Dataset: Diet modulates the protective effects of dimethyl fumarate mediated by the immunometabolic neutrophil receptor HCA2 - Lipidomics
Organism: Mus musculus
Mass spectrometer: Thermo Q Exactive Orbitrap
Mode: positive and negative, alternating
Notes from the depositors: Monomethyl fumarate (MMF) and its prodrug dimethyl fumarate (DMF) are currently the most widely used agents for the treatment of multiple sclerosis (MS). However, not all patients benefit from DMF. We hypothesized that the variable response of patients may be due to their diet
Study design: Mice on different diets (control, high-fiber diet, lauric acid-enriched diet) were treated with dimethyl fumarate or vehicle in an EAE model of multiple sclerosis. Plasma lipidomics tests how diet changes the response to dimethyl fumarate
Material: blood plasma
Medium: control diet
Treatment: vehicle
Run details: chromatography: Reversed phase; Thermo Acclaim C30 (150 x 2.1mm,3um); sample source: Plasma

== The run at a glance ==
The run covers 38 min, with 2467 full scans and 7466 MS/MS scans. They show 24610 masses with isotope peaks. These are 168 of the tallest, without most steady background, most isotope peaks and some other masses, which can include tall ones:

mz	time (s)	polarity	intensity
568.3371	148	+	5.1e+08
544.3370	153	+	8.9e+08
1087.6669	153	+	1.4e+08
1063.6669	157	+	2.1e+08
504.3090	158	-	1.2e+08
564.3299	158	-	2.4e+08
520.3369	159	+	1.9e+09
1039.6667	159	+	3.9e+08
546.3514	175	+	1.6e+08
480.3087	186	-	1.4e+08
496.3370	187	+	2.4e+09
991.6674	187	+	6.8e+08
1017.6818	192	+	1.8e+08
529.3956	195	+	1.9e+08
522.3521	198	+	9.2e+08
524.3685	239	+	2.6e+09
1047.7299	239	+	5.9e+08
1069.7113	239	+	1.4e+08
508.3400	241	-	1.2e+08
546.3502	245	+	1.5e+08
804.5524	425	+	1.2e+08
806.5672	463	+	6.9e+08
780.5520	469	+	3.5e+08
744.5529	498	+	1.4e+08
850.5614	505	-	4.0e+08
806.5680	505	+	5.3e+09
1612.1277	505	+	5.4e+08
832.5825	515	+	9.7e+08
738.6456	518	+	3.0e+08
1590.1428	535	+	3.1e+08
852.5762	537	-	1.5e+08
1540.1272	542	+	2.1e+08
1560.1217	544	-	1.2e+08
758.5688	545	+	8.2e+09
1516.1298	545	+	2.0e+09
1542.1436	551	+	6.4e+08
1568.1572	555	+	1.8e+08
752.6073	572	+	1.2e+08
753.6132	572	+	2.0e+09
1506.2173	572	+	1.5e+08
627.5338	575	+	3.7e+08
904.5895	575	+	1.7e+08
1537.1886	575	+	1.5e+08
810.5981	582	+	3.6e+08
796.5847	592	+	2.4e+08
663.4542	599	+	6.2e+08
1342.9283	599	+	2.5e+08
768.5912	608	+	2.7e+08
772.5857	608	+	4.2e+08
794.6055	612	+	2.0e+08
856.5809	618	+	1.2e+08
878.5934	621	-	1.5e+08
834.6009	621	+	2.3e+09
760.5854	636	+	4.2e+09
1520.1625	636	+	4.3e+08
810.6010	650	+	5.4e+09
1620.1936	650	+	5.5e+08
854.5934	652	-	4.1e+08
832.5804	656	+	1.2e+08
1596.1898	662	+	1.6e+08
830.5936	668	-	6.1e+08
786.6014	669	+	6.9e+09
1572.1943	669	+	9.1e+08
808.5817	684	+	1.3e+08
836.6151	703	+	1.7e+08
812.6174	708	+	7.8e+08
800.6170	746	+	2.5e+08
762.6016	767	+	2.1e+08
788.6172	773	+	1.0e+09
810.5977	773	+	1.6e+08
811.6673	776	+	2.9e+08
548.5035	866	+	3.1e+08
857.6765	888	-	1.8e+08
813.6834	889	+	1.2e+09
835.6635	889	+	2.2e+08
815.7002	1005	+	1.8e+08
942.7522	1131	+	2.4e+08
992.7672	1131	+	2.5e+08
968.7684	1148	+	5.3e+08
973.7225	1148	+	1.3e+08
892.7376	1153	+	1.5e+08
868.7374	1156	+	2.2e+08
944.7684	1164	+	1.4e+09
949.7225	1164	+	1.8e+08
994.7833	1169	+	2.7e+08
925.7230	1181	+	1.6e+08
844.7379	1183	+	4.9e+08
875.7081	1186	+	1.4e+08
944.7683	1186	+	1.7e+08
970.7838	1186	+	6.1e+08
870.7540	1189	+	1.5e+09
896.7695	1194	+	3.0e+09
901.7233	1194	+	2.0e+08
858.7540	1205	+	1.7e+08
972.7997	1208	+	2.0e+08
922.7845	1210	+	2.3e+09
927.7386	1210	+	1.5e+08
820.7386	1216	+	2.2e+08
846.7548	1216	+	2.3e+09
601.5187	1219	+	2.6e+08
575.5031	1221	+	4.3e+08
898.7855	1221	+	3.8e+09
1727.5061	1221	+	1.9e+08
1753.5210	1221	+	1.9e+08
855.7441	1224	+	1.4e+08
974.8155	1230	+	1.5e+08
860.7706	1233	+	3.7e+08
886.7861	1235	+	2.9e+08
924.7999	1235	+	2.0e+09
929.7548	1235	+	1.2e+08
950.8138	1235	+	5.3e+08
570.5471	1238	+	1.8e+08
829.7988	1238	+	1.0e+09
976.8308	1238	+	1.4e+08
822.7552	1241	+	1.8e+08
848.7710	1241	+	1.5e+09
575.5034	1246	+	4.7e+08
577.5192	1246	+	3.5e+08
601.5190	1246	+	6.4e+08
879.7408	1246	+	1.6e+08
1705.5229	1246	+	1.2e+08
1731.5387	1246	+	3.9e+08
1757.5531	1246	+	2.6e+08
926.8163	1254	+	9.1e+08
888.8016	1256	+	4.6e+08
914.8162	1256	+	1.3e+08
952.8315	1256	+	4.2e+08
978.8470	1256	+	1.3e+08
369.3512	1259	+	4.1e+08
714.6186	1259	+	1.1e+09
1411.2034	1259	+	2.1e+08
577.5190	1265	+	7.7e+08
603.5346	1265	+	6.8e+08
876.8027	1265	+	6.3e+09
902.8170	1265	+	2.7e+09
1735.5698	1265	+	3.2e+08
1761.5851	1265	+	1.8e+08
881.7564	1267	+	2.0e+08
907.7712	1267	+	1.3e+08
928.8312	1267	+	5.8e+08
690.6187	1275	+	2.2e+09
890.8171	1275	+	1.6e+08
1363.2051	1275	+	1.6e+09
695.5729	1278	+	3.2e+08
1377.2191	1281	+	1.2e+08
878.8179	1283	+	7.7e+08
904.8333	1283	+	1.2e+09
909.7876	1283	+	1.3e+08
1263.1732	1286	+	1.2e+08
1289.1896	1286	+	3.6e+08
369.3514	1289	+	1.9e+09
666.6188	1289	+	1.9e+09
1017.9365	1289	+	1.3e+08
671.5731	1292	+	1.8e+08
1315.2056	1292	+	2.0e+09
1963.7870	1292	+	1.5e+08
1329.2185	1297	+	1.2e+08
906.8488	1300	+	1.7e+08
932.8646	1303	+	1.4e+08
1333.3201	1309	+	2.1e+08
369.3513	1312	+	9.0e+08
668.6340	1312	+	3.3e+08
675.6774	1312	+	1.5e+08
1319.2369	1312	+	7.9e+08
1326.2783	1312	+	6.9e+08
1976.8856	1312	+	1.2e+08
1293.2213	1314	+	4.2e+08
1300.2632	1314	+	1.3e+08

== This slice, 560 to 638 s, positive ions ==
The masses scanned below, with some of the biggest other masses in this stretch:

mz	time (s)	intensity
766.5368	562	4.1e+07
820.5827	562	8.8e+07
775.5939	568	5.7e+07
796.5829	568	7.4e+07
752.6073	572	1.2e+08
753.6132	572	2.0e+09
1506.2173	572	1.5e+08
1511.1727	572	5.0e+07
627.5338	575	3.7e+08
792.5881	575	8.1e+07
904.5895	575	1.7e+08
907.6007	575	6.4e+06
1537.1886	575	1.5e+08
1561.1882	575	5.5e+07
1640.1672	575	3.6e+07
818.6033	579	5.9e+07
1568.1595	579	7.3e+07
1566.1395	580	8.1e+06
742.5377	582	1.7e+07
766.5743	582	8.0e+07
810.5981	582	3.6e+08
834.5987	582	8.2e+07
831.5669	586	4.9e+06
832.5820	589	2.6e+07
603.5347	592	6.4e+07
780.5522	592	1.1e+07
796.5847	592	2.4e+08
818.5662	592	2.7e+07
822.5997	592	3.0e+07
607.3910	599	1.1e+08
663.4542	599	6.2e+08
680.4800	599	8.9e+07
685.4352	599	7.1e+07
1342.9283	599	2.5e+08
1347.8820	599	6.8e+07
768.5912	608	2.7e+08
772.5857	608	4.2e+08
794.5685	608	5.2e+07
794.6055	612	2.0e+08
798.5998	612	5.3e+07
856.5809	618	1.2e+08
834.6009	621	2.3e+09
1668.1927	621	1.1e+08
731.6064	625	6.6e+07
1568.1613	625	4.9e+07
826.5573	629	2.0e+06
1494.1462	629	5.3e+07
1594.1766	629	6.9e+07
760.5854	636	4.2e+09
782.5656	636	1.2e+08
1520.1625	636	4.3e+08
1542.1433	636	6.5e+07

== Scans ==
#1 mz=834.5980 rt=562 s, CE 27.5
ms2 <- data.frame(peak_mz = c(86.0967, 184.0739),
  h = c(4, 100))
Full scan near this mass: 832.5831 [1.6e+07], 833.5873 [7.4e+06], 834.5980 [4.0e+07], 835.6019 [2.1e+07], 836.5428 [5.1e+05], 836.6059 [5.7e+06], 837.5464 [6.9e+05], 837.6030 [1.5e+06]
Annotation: Probably PC 40:7, C48H82NO8P, as [M+H]+. What was isolated is the M+2 isotope of that ion.

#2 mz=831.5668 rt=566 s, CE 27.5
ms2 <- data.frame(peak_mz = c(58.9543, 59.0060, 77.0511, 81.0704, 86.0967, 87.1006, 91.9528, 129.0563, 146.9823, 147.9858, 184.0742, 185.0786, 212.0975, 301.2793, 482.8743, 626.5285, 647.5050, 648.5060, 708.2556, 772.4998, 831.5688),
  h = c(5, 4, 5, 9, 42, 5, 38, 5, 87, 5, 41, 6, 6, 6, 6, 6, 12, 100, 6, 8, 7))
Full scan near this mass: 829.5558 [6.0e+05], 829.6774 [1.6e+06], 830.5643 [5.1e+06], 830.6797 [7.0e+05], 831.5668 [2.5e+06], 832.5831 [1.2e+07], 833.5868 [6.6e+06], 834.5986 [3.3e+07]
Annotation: Tentatively the lipid PC 38:5 (C46H82NO8P, [M+Na]+). What was isolated is the M+1 isotope of that ion.

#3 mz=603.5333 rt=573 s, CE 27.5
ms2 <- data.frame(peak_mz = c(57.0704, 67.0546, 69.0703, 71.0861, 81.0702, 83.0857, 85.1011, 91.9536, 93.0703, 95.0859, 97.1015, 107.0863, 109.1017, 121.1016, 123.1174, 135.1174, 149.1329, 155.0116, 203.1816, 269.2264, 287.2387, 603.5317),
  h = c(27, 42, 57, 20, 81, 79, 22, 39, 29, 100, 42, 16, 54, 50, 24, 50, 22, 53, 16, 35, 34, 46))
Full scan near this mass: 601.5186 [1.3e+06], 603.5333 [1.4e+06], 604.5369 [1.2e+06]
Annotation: Ion C39H71O4+, likely [M+H-H2O]+ of C39H72O5; structure open. Likely class: Glycerolipids.
Peaks: 603.5317 = C39H71O4+ (precursor); 287.2387 = C20H31O+; 269.2264 = C20H29+; 149.1329 = C11H17+; 135.1174 = C10H15+; 123.1174 = C9H15+; 121.1016 = C9H13+; 109.1017 = C8H13+; 107.0863 = C8H11+; 97.1015 = C7H13+; 95.0859 = C7H11+; 93.0703 = C7H9+; 85.1011 = C6H13+; 83.0857 = C6H11+; 81.0702 = C6H9+; 71.0861 = C5H11+; 69.0703 = C5H9+; 67.0546 = C5H7+; 57.0704 = C4H9+

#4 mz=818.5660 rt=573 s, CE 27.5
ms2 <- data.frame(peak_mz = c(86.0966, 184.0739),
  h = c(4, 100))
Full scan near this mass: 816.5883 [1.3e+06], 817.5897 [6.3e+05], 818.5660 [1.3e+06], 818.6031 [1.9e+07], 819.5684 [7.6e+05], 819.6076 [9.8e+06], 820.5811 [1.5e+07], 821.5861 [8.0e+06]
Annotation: Ion formula C45H82NNaO8P+; adduct and structure open. Likely class: Glycerophospholipids. This ion alone may not settle the call.
Peaks: 86.0966 = C5H12N+

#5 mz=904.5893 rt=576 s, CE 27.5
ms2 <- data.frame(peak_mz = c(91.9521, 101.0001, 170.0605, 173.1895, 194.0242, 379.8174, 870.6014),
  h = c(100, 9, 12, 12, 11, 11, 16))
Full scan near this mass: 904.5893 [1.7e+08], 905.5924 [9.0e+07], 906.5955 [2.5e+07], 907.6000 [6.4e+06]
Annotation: Tentative composition C47H87NO13P+. Some main peaks are unassigned, so the spectrum may be mixed.

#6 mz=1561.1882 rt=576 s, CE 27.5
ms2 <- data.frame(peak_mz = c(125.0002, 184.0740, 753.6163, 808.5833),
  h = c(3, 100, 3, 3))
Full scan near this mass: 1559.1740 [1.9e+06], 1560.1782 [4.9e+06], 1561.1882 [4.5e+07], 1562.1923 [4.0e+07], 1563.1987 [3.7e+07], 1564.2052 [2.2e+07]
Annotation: Tentative composition C86H168N3O16P2+.
Peaks: 184.0740 = C5H15NO4P+

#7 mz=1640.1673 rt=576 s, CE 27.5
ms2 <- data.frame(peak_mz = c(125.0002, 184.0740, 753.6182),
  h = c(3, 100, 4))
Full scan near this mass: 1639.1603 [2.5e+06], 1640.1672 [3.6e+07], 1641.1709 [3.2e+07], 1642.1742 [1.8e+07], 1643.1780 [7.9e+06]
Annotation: Tentative composition C94H165N2O16P2+.
Peaks: 184.0740 = C5H15NO4P+

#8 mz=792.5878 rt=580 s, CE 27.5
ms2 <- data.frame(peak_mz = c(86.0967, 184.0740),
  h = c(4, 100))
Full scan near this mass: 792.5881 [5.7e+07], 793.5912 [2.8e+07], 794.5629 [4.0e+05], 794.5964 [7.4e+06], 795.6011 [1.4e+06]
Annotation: Lipid: PC O-38:6 (C46H82NO7P, [M+H]+).
Peaks: 184.0740 = C5H15NO4P+; 86.0967 = C5H12N+

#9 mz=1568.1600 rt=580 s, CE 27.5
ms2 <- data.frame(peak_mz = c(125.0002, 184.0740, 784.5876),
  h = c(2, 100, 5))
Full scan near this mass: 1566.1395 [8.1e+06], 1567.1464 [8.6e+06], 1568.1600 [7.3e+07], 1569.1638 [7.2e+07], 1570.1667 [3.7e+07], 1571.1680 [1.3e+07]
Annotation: Probably PC 36:3, C44H82NO8P, as [2M+H]+. This ion alone may not settle the call.
Peaks: 184.0740 = C5H15NO4P+

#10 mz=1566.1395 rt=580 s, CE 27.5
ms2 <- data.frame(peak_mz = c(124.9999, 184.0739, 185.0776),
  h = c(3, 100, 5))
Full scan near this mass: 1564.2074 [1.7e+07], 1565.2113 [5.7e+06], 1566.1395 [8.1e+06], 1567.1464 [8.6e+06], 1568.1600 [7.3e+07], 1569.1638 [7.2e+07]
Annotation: Tentative composition C86H164N2NaO16P2+.

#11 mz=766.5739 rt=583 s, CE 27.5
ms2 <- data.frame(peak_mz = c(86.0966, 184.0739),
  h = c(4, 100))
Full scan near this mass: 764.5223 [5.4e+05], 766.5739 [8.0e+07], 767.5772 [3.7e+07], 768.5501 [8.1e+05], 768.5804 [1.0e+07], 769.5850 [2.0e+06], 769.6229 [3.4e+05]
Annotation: Elutes with scan 9, and the two masses fit one molecule, C44H82NO8P, as [2M+H]+ there and [M+H-H2O]+ here. So this ion is probably C44H81NO7P+.
Peaks: 184.0739 = C5H15NO4P+

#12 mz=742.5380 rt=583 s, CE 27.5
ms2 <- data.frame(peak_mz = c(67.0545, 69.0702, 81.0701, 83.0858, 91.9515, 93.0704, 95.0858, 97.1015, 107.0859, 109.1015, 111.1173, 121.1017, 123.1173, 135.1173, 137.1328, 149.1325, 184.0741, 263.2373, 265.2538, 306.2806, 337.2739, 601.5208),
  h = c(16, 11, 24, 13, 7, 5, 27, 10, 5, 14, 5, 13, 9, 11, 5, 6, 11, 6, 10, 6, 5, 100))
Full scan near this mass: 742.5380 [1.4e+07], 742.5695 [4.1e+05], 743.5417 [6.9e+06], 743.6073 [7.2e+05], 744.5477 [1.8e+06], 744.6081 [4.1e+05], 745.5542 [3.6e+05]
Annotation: Ion formula C41H77NO8P+; adduct and structure open. Likely class: Glycerophospholipids.
Peaks: 601.5208 = C39H69O4+ (C2H8NO4P lost); 337.2739 = C21H37O3+; 306.2806 = C20H36NO+; 265.2538 = C18H33O+; 263.2373 = C18H31O+; 184.0741 = C5H15NO4P+; 149.1325 = C11H17+; 137.1328 = C10H17+; 135.1173 = C10H15+; 123.1173 = C9H15+; 121.1017 = C9H13+; 111.1173 = C8H15+; 109.1015 = C8H13+; 107.0859 = C8H11+; 97.1015 = C7H13+; 95.0858 = C7H11+; 93.0704 = C7H9+; 83.0858 = C6H11+; 81.0701 = C6H9+; 69.0702 = C5H9+; 67.0545 = C5H7+

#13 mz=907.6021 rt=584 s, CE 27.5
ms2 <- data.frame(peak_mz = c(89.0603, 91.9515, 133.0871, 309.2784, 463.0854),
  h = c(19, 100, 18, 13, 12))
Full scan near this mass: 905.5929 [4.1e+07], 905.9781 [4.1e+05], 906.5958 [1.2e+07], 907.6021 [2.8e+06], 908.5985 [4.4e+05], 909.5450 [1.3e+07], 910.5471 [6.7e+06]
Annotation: By mass alone: 133.0871 C6H13O3+, 89.0603 C4H9O2+.

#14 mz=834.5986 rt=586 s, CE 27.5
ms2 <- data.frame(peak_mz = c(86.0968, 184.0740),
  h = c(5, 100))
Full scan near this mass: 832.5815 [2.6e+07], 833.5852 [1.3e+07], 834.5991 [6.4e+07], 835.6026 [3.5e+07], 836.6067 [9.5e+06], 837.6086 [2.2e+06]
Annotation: Ion C48H85NO8P+, likely [M+H]+ of C48H84NO8P; structure open. Likely class: Glycerophospholipids.
Peaks: 184.0740 = C5H15NO4P+; 86.0968 = C5H12N+

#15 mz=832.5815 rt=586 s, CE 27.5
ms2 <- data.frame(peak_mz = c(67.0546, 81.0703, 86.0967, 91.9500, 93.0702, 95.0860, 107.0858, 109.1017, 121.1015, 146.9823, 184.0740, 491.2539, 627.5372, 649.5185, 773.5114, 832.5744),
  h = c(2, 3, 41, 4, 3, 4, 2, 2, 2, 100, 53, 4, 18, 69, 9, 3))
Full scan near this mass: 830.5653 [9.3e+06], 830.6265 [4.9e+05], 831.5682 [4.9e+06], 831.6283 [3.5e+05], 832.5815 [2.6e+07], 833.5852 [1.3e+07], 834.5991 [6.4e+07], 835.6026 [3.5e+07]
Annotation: Ion C46H84NNaO8P+, likely [M+Na]+ of C46H84NO8P; structure open. Likely class: Glycerophospholipids.
Peaks: 773.5114 = C43H75NaO8P+ (C3H9N lost); 146.9823 = C2H5NaO4P+; 86.0967 = C5H12N+

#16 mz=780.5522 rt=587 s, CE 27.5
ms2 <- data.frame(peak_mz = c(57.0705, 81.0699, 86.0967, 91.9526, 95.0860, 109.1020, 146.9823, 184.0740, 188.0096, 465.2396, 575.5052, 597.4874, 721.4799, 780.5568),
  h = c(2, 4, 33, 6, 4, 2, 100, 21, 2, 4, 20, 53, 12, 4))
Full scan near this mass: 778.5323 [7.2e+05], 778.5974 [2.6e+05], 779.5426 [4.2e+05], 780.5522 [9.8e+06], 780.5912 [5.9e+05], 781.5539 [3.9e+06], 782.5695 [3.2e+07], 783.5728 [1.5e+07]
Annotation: Ion C42H80NNaO8P+, likely [M+Na]+ of C42H80NO8P; structure open. Likely class: Glycerophospholipids.
Peaks: 780.5568 = C42H80NNaO8P+ (precursor); 721.4799 = C39H71NaO8P+ (C3H9N lost); 146.9823 = C2H5NaO4P+; 95.0860 = C7H11+; 86.0967 = C5H12N+

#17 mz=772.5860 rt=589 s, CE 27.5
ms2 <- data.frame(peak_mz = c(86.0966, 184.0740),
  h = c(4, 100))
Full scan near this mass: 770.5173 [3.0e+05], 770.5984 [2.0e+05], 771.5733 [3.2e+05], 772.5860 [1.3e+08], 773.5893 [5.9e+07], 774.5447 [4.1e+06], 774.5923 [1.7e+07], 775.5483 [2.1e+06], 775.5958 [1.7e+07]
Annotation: Ion C43H83NO8P+, likely [M+H]+ of C43H82NO8P; structure open. Likely class: Glycerophospholipids.
Peaks: 184.0740 = C5H15NO4P+

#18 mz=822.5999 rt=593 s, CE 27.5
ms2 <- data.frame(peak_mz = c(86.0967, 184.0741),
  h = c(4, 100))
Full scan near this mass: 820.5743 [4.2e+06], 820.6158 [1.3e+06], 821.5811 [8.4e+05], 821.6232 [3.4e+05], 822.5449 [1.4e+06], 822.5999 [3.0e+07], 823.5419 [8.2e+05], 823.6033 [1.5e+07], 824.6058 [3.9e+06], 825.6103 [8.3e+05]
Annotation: Ion C47H85NO8P+, likely [M+H]+ of C47H84NO8P; structure open. Likely class: Glycerophospholipids.
Peaks: 184.0741 = C5H15NO4P+; 86.0967 = C5H12N+

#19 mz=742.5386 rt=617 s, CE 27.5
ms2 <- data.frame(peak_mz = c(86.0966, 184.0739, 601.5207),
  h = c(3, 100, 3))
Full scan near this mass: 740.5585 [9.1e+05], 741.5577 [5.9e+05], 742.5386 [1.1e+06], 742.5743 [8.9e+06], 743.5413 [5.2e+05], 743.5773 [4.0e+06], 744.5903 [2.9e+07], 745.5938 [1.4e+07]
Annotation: [M+H]+ of PE 36:3, C41H76NO8P.
Peaks: 184.0739 = C5H15NO4P+

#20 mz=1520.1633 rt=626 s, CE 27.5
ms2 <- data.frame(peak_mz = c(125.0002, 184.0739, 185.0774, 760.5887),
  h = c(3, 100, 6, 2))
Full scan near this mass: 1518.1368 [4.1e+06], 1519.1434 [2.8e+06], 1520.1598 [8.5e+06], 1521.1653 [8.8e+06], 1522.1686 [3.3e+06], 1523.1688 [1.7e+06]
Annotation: Probably PC 34:1, C42H82NO8P, as [2M+H]+. This ion alone may not settle the call.
Peaks: 184.0739 = C5H15NO4P+

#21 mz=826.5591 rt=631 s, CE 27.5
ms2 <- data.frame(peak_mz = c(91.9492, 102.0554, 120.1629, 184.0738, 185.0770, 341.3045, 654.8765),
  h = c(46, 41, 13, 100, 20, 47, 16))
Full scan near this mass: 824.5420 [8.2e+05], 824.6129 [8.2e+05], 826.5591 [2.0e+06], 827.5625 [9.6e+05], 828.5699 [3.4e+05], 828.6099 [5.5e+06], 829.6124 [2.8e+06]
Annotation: Tentatively the lipid PS 39:4 (C45H80NO10P, [M+H]+).
Peaks: 341.3045 = C21H41O3+; 184.0738 = C5H15NO4P+; 102.0554 = C4H8NO2+

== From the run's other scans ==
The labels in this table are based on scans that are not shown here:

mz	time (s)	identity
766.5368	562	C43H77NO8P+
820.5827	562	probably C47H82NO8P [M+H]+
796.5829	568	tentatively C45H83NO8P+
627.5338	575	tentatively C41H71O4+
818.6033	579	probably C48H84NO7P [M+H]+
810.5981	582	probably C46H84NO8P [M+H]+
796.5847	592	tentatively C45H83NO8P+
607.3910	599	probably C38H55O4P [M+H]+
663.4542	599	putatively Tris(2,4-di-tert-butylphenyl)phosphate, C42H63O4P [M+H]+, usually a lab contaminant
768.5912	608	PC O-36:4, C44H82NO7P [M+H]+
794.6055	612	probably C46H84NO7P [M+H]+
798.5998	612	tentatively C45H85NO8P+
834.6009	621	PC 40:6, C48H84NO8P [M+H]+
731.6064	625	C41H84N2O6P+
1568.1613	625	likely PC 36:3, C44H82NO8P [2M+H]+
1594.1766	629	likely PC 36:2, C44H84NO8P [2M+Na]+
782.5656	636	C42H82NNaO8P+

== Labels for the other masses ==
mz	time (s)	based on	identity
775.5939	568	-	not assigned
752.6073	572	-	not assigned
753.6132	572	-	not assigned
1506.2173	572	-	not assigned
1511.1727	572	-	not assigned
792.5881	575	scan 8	PC O-38:6, C46H82NO7P [M+H]+
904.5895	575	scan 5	tentatively C47H87NO13P+ (the spectrum may be mixed)
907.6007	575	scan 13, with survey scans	probably an isotope peak of 904.5895
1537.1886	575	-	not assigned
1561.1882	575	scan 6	tentatively C86H168N3O16P2+
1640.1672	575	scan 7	tentatively C94H165N2O16P2+
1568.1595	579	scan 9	likely PC 36:3, C44H82NO8P [2M+H]+
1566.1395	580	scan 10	tentatively C86H164N2NaO16P2+
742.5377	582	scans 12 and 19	PE 36:3, C41H76NO8P [M+H]+
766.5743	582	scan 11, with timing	probably [M+H-H2O]+ of the molecule that gives 1568.1595 (likely PC 36:3)
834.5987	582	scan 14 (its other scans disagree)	probably C48H84NO8P [M+H]+
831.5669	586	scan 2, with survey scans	probably an isotope peak of 830.5645
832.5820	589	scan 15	probably C46H84NO8P [M+Na]+
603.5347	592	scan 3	probably C39H72O5 [M+H-H2O]+
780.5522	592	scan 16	probably C42H80NO8P [M+Na]+
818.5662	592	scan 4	probably C45H82NNaO8P+
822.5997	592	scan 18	probably C47H84NO8P [M+H]+
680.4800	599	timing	probably [M+NH4]+ of the molecule that gives 663.4542 (putatively Tris(2,4-di-tert-butylphenyl)phosphate), usually a lab contaminant
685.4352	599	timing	probably [M+Na]+ of the molecule that gives 663.4542 (putatively Tris(2,4-di-tert-butylphenyl)phosphate), usually a lab contaminant
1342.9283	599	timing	probably [2M+NH4]+ of the molecule that gives 663.4542 (putatively Tris(2,4-di-tert-butylphenyl)phosphate), usually a lab contaminant
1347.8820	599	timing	probably [2M+Na]+ of the molecule that gives 663.4542 (putatively Tris(2,4-di-tert-butylphenyl)phosphate), usually a lab contaminant
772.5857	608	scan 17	probably C43H82NO8P [M+H]+
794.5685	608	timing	probably [M+Na]+ of the molecule that gives 772.5857 (C43H82NO8P)
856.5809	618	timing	probably [M+Na]+ of the molecule that gives 834.6009 (PC 40:6)
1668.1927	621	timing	probably [2M+H]+ of the molecule that gives 834.6009 (PC 40:6)
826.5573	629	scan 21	tentatively PS 39:4, C45H80NO10P [M+H]+
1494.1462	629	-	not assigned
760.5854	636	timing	probably [M+H]+ of the molecule that gives 1520.1625 (likely PC 34:1)
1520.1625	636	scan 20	likely PC 34:1, C42H82NO8P [2M+H]+
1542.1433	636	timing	probably [2M+Na]+ of the molecule that gives 1520.1625 (likely PC 34:1)

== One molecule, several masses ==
- At 579 s, 2 masses probably come from one molecule, likely PC 36:3 (C44H82NO8P): 1568.1595 [2M+H]+ and 766.5743 [M+H-H2O]+.
- At 599 s, 5 masses probably come from one molecule, putatively Tris(2,4-di-tert-butylphenyl)phosphate (C42H63O4P), usually a lab contaminant: 663.4542 [M+H]+, 685.4352 [M+Na]+, 680.4800 [M+NH4]+, 1347.8820 [2M+Na]+ and 1342.9283 [2M+NH4]+.
- At 608 s, 2 masses probably come from one molecule, C43H82NO8P: 772.5857 [M+H]+ and 794.5685 [M+Na]+.
- At 621 s, 3 masses probably come from one molecule, PC 40:6 (C48H84NO8P): 834.6009 [M+H]+, 856.5809 [M+Na]+ and 1668.1927 [2M+H]+.
- At 636 s, 3 masses probably come from one molecule, likely PC 34:1 (C42H82NO8P): 1520.1625 [2M+H]+, 760.5854 [M+H]+ and 1542.1433 [2M+Na]+.